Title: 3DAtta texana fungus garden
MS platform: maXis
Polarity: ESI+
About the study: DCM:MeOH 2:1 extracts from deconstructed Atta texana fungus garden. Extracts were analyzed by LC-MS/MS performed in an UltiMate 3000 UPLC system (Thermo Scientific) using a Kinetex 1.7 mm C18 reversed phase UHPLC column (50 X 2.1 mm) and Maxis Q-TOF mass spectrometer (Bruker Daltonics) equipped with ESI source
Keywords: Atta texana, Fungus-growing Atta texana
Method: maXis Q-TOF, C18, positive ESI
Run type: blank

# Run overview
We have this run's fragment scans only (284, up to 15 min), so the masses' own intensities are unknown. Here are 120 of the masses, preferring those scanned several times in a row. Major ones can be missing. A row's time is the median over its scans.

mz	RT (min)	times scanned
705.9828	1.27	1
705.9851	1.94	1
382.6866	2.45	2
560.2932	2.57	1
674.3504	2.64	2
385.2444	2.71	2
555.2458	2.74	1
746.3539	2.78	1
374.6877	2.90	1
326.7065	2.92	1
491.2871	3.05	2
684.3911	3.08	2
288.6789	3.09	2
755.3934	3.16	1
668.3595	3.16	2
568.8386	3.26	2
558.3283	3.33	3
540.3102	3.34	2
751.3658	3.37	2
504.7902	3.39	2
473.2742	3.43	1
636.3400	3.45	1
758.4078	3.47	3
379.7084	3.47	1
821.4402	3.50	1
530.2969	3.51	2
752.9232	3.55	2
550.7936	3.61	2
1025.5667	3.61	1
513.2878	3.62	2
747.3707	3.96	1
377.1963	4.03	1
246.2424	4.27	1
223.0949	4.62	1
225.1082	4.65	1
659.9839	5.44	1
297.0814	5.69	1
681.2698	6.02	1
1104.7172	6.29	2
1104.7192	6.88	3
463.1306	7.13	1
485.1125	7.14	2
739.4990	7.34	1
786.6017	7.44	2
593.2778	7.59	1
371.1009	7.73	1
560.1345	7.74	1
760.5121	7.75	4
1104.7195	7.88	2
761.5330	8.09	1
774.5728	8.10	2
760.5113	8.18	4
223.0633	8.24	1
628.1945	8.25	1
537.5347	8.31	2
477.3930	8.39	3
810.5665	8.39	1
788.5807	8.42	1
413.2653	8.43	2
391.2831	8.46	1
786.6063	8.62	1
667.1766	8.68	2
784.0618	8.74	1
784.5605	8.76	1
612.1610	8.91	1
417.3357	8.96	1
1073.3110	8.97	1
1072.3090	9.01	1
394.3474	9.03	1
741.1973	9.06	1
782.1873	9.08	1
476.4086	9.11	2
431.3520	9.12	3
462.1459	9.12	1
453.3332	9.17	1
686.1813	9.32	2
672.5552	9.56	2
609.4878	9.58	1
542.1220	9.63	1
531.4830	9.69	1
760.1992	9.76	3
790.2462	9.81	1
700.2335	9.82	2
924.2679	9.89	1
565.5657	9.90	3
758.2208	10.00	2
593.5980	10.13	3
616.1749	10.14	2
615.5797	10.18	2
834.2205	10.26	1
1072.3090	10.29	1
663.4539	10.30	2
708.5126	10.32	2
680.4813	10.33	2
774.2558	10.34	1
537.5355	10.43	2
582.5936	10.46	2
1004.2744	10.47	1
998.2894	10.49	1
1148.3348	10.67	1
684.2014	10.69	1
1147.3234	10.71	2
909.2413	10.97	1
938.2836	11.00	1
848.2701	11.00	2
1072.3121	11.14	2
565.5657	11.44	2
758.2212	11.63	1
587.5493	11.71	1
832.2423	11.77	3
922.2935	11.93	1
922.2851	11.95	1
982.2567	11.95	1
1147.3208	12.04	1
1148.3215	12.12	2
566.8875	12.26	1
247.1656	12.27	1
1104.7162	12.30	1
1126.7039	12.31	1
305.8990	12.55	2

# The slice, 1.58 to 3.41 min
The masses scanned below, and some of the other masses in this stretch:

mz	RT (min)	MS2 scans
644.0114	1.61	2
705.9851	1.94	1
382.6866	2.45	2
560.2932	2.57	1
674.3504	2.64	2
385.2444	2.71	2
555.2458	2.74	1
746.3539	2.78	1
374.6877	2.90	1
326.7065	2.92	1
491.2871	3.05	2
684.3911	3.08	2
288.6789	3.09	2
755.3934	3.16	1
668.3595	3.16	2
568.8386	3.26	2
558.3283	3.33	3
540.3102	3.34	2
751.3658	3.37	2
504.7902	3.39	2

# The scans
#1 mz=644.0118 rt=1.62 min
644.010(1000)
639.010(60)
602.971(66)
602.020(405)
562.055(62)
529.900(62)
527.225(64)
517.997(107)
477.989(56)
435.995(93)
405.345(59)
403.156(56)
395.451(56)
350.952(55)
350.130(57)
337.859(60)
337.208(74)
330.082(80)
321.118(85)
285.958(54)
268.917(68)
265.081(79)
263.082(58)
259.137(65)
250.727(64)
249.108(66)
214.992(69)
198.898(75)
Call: Tentative composition C23H19BrN9O5S2+.
Annotated peaks: 249.108 = C10H13N6O2+ | 268.917 = C4H6BrN4OS2+ | 562.055 = C23H17BrN9O4+ (loss of H2OS2) | 602.971 = C20H14BrN9O5S2+• | 644.010 = C23H19BrN9O5S2+ (precursor)

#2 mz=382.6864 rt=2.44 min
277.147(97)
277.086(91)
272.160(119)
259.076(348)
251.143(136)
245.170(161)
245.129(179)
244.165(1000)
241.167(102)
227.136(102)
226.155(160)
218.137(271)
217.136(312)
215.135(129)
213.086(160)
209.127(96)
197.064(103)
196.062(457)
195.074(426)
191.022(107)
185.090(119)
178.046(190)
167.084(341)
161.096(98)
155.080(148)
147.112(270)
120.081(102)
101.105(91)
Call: Small ions: 147.112 C6H15N2O2+, 120.081 C8H10N+.

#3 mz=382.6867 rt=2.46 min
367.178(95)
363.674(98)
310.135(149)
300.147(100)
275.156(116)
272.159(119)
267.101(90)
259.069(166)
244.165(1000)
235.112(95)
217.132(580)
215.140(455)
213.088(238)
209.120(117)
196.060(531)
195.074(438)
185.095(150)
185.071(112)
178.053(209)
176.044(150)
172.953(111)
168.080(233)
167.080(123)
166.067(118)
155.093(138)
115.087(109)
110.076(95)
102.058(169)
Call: Small ions: 115.087 C5H11N2O+.

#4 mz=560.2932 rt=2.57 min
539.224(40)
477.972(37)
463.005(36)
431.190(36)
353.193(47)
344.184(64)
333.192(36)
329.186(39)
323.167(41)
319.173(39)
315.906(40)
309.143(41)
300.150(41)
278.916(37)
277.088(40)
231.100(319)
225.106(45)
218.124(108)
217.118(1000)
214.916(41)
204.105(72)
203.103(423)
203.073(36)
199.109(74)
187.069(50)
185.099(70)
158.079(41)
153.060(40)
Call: Tentative composition C24H42N5O10+.
Annotated peaks: 203.103 = C8H15N2O4+ | 217.118 = C9H17N2O4+ | 231.100 = C14H15O3+ | 309.143 = C15H21N2O5+
Possible structures for C24H41N5O10 [M+H]+ (probability): 0.10 CCC(C)C(NC(=O)C(CCC(=O)O)NC(=O)C(N)C(C)O)C(=O)N1CCCC1C(=O)NC(C(=O)O)C(C)O (in silico) | 0.90 not listed

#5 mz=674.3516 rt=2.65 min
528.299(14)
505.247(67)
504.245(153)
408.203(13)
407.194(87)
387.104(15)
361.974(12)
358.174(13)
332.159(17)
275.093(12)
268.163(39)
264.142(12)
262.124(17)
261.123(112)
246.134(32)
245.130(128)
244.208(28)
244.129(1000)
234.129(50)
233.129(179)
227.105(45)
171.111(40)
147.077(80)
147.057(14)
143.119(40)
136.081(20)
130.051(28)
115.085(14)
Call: Tentatively CC(N)C(=O)NC(C(=O)N1CCCC1C(=O)NC(Cc1ccc(O)cc1)C(=O)N1CCCC1C(=O)NC(CCC(N)=O)C(=O)O)C(C)C or a related isomer (C32H47N7O9, [M+H]+).
Annotated peaks: 147.077 = C5H11N2O3+ | 227.105 = C11H11N6+ | 233.129 = C13H17N2O2+ | 234.129 = C17H16N+ | 261.123 = C14H17N2O3+ | 504.245 = C24H34N5O7+ (loss of C8H14N2O2)
Possible structures for C32H47N7O9 [M+H]+ (probability): 0.35 CC(N)C(=O)NC(C(=O)N1CCCC1C(=O)NC(Cc1ccc(O)cc1)C(=O)N1CCCC1C(=O)NC(CCC(N)=O)C(=O)O)C(C)C | 0.65 not listed

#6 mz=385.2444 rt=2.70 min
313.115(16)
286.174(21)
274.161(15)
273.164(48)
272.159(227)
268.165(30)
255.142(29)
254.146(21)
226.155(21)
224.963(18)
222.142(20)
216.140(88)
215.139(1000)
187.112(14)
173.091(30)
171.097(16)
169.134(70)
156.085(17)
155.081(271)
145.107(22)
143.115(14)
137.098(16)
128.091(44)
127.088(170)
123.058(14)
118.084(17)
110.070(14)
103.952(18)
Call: Ion C18H33N4O5+, likely [M+H]+ of C18H32N4O5; structure open. Likely class: Polypeptides.
Annotated peaks: 155.081 = C7H11N2O2+ | 169.134 = C9H17N2O+ | 215.139 = C10H19N2O3+ (loss of C8H14N2O2) | 272.159 = C12H22N3O4+ (loss of C6H11NO)
Possible structures for C18H32N4O5 [M+H]+ (probability): 0.11 CCC(C)C(N)C(=O)NCC(=O)N1CCCC1C(=O)NC(C(=O)O)C(C)C (in silico) | 0.11 CC(C)CC(N)C(=O)NCC(=O)N1CCCC1C(=O)NC(C(=O)O)C(C)C (in silico) | 0.78 not listed

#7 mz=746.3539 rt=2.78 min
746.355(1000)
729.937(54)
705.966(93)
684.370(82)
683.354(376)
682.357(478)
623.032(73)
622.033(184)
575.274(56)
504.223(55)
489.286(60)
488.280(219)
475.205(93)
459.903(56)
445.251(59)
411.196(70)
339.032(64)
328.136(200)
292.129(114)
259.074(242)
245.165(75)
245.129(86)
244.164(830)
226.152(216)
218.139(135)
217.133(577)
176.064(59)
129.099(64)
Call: Ion C35H52N7O9S+, likely [M+H]+ of C35H51N7O9S; structure open. Likely class: Polypeptides.
Annotated peaks: 217.133 = C13H17N2O+ | 226.152 = C6H20N5O4+ | 244.164 = C11H22N3O3+ | 245.129 = C14H17N2O2+ | 684.370 = C34H50N7O8+ (loss of CH2OS) | 746.355 = C35H52N7O9S+ (precursor)
Possible structures for C35H51N7O9S [M+H]+ (probability): 0.20 CS(=O)CCC(NC(=O)C1CCC(=O)N1)C(=O)N1CCCC1C(=O)NC(Cc1ccccc1)C(=O)N1CCCC1C(=O)NC(CCCCN)C(=O)O (in silico) | 0.80 not listed

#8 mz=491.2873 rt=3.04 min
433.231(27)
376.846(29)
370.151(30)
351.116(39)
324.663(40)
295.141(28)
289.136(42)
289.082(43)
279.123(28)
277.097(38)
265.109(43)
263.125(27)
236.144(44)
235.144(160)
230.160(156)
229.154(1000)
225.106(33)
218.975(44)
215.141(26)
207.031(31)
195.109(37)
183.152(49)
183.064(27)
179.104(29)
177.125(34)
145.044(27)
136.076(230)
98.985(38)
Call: Ion C25H39N4O6+, likely [M+H]+ of C25H38N4O6; structure open. Likely class: Carboxylic acids and derivatives.
Annotated peaks: 136.076 = C8H10NO+ | 229.154 = C11H21N2O3+ | 235.144 = C13H19N2O2+ | 236.144 = C17H18N+ | 265.109 = C15H13N4O+ | 289.082 = C14H13N2O5+
Possible structures for C25H38N4O6 [M+H]+ (probability): 0.46 tyrosyl-l-valyl-l-prolyl-l-leucine, CC(C)CC(NC(=O)C1CCCN1C(=O)C(NC(=O)C(N)Cc1ccc(O)cc1)C(C)C)C(=O)O | 0.09 CCC(C)C(NC(=O)C1CCCN1C(=O)C(NC(=O)C(N)Cc1ccc(O)cc1)C(C)C)C(=O)O (in silico) | 0.45 not listed

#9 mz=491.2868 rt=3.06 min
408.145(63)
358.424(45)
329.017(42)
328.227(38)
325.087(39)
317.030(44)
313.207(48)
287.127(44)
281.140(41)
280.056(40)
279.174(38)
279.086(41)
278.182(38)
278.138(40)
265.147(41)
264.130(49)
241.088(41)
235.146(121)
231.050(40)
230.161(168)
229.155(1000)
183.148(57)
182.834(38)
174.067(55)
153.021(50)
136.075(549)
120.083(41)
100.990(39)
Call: Ion C25H39N4O6+, likely [M+H]+ of C25H38N4O6; structure open.
Annotated peaks: 136.075 = C8H10NO+ | 174.067 = C9H8N3O+ | 183.148 = C10H19N2O+ | 229.155 = C11H21N2O3+ | 231.050 = C10H7N4O3+ | 279.086 = C14H15O6+ | 281.140 = C15H21O5+ | 287.127 = C17H19O4+ | 313.207 = C11H29N4O6+ (loss of C14H10)
Possible structures for C25H38N4O6 [M+H]+ (probability): 0.29 tyrosyl-l-valyl-l-prolyl-l-leucine, CC(C)CC(NC(=O)C1CCCN1C(=O)C(NC(=O)C(N)Cc1ccc(O)cc1)C(C)C)C(=O)O | 0.03 CCC(C)C(NC(=O)C1CCCN1C(=O)C(NC(=O)C(N)Cc1ccc(O)cc1)C(C)C)C(=O)O (in silico) | 0.68 not listed

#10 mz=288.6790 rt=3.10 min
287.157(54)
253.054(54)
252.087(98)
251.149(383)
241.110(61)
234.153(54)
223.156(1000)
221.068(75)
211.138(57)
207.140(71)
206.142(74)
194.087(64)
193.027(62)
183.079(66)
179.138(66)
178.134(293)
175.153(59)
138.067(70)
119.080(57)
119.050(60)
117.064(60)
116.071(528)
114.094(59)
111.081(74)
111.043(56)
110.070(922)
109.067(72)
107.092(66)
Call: No annotation.

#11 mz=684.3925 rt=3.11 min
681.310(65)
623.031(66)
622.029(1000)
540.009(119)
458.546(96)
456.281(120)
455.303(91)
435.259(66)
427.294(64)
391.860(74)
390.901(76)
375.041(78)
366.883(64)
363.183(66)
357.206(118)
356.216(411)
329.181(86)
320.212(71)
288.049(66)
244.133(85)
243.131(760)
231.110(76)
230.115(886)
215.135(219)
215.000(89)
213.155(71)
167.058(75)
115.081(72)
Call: Ion C31H54N7O10+, likely [M+H]+ of C31H53N7O10; structure open. Likely class: Carboxylic acids and derivatives. This scan alone may not settle the call.
Annotated peaks: 230.115 = C10H12N7+ | 243.131 = C6H19N4O6+ | 320.212 = C21H26N3+ | 427.294 = C26H39N2O3+ | 455.303 = C26H39N4O3+

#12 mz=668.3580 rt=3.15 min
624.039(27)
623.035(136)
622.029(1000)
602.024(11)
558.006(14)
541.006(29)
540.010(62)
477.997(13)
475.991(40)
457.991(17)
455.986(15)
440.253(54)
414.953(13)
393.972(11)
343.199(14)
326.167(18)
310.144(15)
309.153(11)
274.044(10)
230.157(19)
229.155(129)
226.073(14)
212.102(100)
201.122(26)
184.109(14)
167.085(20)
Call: Ion C30H50N7O10+, likely [M+H]+ of C30H49N7O10; structure open. Much of the strong signal is not assigned to this ion.

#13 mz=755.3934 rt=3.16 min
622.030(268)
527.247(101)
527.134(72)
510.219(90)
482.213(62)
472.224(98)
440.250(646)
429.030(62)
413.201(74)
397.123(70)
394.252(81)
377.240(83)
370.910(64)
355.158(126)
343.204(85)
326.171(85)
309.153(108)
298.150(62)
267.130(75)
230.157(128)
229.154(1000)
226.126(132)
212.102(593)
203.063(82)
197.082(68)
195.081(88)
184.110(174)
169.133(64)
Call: Ion C33H55N8O12+, likely [M+H]+ of C33H54N8O12; structure open. This scan alone may not settle the call.
Annotated peaks: 169.133 = C9H17N2O+ | 195.081 = C14H11O+ | 197.082 = C11H9N4+ | 212.102 = C9H14N3O3+ | 229.154 = C11H21N2O3+ | 472.224 = C16H34N5O11+ | 482.213 = C22H32N3O9+ | 510.219 = C22H32N5O9+ | 527.134 = C19H23N6O12+

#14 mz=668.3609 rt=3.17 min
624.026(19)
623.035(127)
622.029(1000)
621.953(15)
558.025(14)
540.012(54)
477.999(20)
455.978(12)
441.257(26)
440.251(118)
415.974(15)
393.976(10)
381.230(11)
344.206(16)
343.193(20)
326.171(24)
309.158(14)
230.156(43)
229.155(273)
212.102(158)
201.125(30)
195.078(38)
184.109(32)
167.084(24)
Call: Ion C30H50N7O10+, likely [M+H]+ of C30H49N7O10; structure open. Much of the strong signal is not assigned to this ion.

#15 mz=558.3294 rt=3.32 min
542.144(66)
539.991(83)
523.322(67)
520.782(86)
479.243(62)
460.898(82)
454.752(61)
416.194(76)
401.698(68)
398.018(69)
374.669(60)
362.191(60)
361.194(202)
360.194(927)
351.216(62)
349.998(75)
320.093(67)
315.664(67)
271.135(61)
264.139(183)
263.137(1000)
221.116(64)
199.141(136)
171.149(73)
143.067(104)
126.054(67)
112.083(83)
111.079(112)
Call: Tentative composition C29H44N5O6+.
Annotated peaks: 126.054 = C6H8NO2+ | 171.149 = C9H19N2O+ | 221.116 = C13H17O3+ | 360.194 = C21H28O5+• | 416.194 = C20H26N5O5+ (loss of C9H18O)

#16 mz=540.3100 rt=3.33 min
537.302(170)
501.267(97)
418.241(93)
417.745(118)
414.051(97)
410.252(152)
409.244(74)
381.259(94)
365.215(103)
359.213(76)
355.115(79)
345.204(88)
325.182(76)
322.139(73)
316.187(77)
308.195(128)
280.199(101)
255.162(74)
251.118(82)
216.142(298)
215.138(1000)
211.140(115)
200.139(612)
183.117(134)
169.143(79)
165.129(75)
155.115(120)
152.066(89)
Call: Tentative formulas, best first: C27H46N3O6S+ 0.22.

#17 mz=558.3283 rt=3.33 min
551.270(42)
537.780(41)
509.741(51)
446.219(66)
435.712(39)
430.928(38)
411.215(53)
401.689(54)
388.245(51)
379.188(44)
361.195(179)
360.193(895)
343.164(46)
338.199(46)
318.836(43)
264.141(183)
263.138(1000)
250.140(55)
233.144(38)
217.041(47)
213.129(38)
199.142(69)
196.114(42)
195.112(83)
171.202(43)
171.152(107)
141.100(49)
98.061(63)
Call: Tentatively CC(C)C(N)C(=O)NC(C(=O)N1CCCC1C(=O)N1CCCC1C(=O)NC(Cc1ccccc1)C(=O)O)C(C)C or a related isomer (C29H43N5O6, [M+H]+). Likely class: Polypeptides.
Annotated peaks: 195.112 = C10H15N2O2+ | 250.140 = C9H20N3O5+ | 263.138 = C14H19N2O3+ | 343.164 = C19H23N2O4+

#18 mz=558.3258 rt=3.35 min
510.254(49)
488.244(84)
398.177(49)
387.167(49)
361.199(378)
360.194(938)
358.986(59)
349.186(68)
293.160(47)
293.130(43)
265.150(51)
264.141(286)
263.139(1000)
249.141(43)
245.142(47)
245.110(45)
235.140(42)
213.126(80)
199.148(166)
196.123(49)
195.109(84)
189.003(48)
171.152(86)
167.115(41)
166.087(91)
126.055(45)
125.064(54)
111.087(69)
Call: Tentatively CC(C)C(N)C(=O)NC(C(=O)N1CCCC1C(=O)N1CCCC1C(=O)NC(Cc1ccccc1)C(=O)O)C(C)C or a related isomer (C29H43N5O6, [M+H]+). Likely class: Polypeptides. This scan alone may not settle the call.
Annotated peaks: 126.055 = C6H8NO2+ | 166.087 = C9H12NO2+ | 195.109 = C5H15N4O4+ | 199.148 = C15H19+ | 213.126 = C15H17O+ | 235.140 = C8H19N4O4+ | 263.139 = C14H19N2O3+ | 265.150 = C9H21N4O5+ | 293.130 = C18H17N2O2+ | 293.160 = C14H21N4O3+ | 349.186 = C17H25N4O4+ | 360.194 = C21H28O5+•

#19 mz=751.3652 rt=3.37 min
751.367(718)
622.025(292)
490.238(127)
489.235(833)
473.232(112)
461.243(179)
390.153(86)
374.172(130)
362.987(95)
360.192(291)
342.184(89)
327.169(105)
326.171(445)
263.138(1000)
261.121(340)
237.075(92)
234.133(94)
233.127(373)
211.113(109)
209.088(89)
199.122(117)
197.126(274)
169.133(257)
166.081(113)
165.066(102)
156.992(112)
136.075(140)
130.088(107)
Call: [M+H]+ of C38H50N6O10; probably CC(C)C(NC(=O)C1CCCN1C(=O)C(N)Cc1ccc(O)cc1)C(=O)NC(CCC(=O)O)C(=O)N1CCCC1C(=O)NC(Cc1ccccc1)C(=O)O or a near isomer. Likely class: Carboxylic acids and derivatives.
Annotated peaks: 136.075 = C8H10NO+ | 165.066 = C8H9N2O2+ | 166.081 = C4H12N3O4+ | 169.133 = C9H17N2O+ | 197.126 = C8H15N5O+• | 199.122 = C13H15N2+ | 209.088 = C5H13N4O5+ | 233.127 = C13H17N2O2+ | 237.075 = C12H13O5+ | 263.138 = C14H19N2O3+ | 326.171 = C15H24N3O5+ | 327.169 = C19H23N2O3+ | 342.184 = C24H24NO+ | 360.192 = C19H26N3O4+ | 461.243 = C28H33N2O4+ | 751.367 = C38H51N6O10+ (precursor)

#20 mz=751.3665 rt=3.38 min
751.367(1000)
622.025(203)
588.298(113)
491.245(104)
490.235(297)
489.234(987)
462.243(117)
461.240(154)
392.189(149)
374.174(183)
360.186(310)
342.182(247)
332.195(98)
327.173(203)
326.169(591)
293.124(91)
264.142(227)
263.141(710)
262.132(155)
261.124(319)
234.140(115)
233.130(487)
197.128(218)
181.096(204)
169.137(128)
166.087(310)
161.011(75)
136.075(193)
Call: [M+H]+ of C38H50N6O10; probably CC(C)C(NC(=O)C1CCCN1C(=O)C(N)Cc1ccc(O)cc1)C(=O)NC(CCC(=O)O)C(=O)N1CCCC1C(=O)NC(Cc1ccccc1)C(=O)O or a near isomer. Likely class: Carboxylic acids and derivatives.
Annotated peaks: 136.075 = C8H10NO+ | 181.096 = C9H13N2O2+ | 197.128 = C10H17N2O2+ | 234.140 = C18H18+• | 261.124 = C14H17N2O3+ | 262.132 = C17H16N3+ | 263.141 = C17H17N3+• | 326.169 = C15H24N3O5+ | 374.174 = C24H24NO3+ | 489.234 = C24H33N4O7+ | 751.367 = C38H51N6O10+ (precursor)

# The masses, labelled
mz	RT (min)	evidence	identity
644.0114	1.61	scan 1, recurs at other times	tentatively C23H19BrN9O5S2+ (perhaps background, or a peak's tail)
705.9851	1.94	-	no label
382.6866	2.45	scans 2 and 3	no label
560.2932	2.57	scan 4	tentatively C24H42N5O10+
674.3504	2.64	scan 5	tentatively CC(N)C(=O)NC(C(=O)N1CCCC1C(=O)NC(Cc1ccc(O)cc1)C(=O)N1CCCC1C(=O)NC(CCC(N)=O)C(=O)O)C(C)C or an isomer, C32H47N7O9 [M+H]+
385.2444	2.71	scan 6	probably C18H32N4O5 [M+H]+
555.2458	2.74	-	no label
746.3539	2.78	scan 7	probably C35H51N7O9S [M+H]+
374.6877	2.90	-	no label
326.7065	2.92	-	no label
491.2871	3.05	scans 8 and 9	probably C25H38N4O6 [M+H]+
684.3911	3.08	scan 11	probably C31H53N7O10 [M+H]+
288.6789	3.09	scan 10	no label
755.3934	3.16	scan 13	probably C33H54N8O12 [M+H]+
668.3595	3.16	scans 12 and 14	probably C30H49N7O10 [M+H]+ (the spectrum may be mixed)
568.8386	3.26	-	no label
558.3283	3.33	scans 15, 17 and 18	tentatively CC(C)C(N)C(=O)NC(C(=O)N1CCCC1C(=O)N1CCCC1C(=O)NC(Cc1ccccc1)C(=O)O)C(C)C or an isomer, C29H43N5O6 [M+H]+
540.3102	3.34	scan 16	no label
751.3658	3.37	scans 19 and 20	likely CC(C)C(NC(=O)C1CCCN1C(=O)C(N)Cc1ccc(O)cc1)C(=O)NC(CCC(=O)O)C(=O)N1CCCC1C(=O)NC(Cc1ccccc1)C(=O)O or an isomer, C38H50N6O10 [M+H]+
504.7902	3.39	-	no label